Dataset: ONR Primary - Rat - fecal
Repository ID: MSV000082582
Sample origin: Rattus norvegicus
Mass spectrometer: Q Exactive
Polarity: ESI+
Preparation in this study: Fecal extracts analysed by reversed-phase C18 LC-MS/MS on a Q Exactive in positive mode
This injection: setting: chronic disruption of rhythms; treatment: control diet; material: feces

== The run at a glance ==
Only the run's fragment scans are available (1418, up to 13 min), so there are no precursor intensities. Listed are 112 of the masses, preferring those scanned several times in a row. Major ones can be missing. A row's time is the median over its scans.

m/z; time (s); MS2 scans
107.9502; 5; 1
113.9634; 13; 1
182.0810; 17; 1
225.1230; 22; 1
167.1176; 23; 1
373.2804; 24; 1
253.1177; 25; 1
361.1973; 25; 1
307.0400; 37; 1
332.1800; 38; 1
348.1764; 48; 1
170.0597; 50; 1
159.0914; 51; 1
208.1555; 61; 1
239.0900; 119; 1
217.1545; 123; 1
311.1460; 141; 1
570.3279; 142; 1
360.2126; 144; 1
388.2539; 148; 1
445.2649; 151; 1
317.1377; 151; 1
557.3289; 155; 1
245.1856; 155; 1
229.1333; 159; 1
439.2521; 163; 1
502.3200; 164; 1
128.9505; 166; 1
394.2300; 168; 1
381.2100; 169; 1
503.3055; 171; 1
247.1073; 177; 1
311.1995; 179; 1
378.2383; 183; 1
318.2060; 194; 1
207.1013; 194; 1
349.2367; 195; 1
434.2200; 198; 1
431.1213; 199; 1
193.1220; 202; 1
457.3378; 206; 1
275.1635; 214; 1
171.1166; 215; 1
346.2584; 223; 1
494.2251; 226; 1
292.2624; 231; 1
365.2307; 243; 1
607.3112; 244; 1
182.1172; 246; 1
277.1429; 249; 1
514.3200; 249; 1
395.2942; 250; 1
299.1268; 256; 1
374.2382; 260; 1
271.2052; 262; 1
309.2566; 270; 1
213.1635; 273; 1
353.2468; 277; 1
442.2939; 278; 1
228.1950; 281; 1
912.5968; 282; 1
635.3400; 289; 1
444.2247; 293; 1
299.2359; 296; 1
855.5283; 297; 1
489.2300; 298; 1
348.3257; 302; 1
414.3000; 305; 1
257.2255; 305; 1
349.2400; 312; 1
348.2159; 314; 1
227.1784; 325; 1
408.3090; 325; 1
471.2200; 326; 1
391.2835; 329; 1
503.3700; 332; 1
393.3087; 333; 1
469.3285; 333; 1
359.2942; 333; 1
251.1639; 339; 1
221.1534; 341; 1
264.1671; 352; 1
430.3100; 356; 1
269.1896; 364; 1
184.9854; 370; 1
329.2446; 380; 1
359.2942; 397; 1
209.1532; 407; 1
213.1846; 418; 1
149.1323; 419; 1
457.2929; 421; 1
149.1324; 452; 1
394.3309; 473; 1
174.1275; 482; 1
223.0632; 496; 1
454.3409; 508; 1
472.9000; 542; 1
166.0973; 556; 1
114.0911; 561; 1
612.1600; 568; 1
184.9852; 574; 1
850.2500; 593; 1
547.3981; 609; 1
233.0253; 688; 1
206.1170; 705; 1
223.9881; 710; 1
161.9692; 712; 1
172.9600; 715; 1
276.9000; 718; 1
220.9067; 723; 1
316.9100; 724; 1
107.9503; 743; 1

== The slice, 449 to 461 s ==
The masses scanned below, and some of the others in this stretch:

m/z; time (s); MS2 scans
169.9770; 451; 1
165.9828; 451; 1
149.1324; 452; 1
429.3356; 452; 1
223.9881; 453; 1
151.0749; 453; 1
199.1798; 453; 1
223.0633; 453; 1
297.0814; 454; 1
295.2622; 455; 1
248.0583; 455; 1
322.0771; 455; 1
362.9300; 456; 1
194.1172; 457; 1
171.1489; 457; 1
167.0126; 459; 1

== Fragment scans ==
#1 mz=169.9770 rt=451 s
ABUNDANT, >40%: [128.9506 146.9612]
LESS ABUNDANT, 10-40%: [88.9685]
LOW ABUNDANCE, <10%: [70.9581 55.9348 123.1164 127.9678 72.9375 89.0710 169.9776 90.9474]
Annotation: Likely inorganic or metal-containing ion.

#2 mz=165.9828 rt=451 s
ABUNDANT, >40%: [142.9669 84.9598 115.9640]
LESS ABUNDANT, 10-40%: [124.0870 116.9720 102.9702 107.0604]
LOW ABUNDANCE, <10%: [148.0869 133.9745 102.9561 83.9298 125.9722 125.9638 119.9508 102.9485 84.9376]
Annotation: Likely inorganic or metal-containing ion.

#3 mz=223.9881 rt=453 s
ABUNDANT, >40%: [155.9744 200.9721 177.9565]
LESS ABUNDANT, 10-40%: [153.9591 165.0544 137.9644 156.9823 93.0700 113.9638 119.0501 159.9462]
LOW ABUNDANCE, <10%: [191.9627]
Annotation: Likely inorganic or metal-containing ion.

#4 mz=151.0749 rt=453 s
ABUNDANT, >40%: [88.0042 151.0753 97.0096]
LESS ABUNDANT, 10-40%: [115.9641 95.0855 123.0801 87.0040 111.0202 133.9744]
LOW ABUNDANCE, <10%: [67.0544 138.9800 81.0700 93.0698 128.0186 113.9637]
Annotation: Composition C9H11O2+; not identified further. This scan alone may not settle the call. Much of the strong signal is not assigned to this ion.

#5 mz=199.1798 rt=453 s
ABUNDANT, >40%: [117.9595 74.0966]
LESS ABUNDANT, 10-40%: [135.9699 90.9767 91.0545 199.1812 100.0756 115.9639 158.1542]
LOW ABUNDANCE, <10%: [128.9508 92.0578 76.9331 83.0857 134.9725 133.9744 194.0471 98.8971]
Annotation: Ion formula probably C11H23N2O+. This scan alone may not settle the call. Much of the strong signal is not assigned to this ion.

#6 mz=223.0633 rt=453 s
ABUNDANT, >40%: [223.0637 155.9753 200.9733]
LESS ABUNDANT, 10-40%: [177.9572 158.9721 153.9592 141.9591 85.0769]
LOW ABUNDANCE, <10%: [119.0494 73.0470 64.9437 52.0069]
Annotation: Likely inorganic or metal-containing ion.

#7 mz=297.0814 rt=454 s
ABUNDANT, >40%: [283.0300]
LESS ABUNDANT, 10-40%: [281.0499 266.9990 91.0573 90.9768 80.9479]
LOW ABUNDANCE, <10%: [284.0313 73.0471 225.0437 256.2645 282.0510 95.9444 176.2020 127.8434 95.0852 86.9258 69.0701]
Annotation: Probably not a sample metabolite as such: iron adduct ion, FeC10H25O4S+.

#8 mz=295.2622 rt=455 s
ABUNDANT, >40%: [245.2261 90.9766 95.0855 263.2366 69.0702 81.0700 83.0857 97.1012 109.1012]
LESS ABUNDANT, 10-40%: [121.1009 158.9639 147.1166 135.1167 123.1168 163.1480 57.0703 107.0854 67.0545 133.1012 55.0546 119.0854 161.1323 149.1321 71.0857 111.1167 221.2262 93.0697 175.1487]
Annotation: Tentatively the lipid FA 18:1;O methyl ester (C19H36O3, [M+H-H2O]+).
Assigned peaks:
- m/z 55.0546 C4H7+
- m/z 57.0703 C4H9+
- m/z 67.0545 C5H7+
- m/z 69.0702 C5H9+
- m/z 71.0857 C5H11+
- m/z 81.0700 C6H9+
- m/z 83.0857 C6H11+
- m/z 93.0697 C7H9+
- m/z 95.0855 C7H11+
- m/z 97.1012 C7H13+
- m/z 107.0854 C8H11+
- m/z 109.1012 C8H13+
- m/z 111.1167 C8H15+
- m/z 119.0854 C9H11+
- m/z 121.1009 C9H13+
- m/z 123.1168 C9H15+
- m/z 133.1012 C10H13+
- m/z 135.1167 C10H15+
- m/z 147.1166 C11H15+
- m/z 149.1321 C11H17+
- m/z 161.1323 C12H17+
- m/z 163.1480 C12H19+
- m/z 221.2262 C16H29+
- m/z 245.2261 C18H29+
- m/z 263.2366 C18H31O+

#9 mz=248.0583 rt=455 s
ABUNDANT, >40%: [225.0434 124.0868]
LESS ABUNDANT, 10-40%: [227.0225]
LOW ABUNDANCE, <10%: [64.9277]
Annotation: Likely siloxane background ion.

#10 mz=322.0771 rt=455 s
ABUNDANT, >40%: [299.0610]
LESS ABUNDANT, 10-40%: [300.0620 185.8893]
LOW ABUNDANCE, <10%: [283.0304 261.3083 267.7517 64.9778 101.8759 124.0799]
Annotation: Likely siloxane background ion.

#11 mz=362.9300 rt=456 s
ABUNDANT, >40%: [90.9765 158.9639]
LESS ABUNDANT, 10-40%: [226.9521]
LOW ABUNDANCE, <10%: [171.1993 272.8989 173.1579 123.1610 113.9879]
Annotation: Likely salt cluster ion.

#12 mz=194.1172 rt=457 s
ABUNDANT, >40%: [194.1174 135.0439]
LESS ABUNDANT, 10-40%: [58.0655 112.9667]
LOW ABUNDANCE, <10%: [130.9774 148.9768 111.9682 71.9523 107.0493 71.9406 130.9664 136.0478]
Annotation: Likely formula C11H16NO2 ([M]+, ion C11H16NO2+).
Possible structures for C11H16NO2 [M]+ (probability):
- 53% (4-carboxyphenyl)methyl-trimethylazanium, C[N+](C)(C)Cc1ccc(C(=O)O)cc1
- 47% not listed
Assigned peaks:
- m/z 58.0655 C3H8N+
- m/z 107.0493 C7H7O+
- m/z 135.0439 C8H7O2+
- m/z 194.1174 C11H16NO2+ precursor

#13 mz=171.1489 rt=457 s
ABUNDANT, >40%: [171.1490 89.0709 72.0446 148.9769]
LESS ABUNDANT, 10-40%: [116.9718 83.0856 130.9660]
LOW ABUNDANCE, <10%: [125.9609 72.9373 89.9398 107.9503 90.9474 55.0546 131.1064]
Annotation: [M+H]+ of C9H18N2O; best candidate, uncertain: 3-Cyclohexyl-1,1-dimethylurea, CN(C)C(=O)NC1CCCCC1.
Possible structures for C9H18N2O [M+H]+ (probability):
- 58% 3-Cyclohexyl-1,1-dimethylurea, CN(C)C(=O)NC1CCCCC1
- 42% not listed
Assigned peaks:
- m/z 72.0446 C3H6NO+
- m/z 83.0856 C6H11+
- m/z 89.0709 C3H9N2O+
- m/z 171.1490 C9H19N2O+ precursor

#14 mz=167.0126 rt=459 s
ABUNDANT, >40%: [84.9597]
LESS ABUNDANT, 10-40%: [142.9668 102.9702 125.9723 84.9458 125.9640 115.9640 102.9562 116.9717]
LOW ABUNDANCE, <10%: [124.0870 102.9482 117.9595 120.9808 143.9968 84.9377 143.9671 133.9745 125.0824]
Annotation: Likely inorganic or metal-containing ion.

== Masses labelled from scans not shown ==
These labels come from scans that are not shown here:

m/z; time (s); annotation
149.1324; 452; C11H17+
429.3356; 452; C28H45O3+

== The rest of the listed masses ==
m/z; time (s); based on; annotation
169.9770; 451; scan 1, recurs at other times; probably an inorganic or metal-containing ion (perhaps background, or a peak's tail)
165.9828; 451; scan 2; probably an inorganic or metal-containing ion
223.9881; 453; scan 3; probably an inorganic or metal-containing ion
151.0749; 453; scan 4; probably C9H11O2+ (the spectrum may be mixed)
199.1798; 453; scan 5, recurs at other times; tentatively C11H23N2O+ (the spectrum may be mixed) (perhaps background, or a peak's tail)
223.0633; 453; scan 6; probably an inorganic or metal-containing ion
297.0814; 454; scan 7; probably an iron adduct ion
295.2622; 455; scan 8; tentatively FA 18:1;O methyl ester, C19H36O3 [M+H-H2O]+
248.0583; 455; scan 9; probably a siloxane background ion
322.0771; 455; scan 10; probably a siloxane background ion
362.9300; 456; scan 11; probably a salt cluster ion
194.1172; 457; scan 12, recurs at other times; probably C11H16NO2 [M]+ (perhaps background, or a peak's tail)
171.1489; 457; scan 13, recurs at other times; tentatively 3-Cyclohexyl-1,1-dimethylurea, C9H18N2O [M+H]+ (perhaps background, or a peak's tail)
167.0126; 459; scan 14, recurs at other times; probably an inorganic or metal-containing ion (perhaps background, or a peak's tail)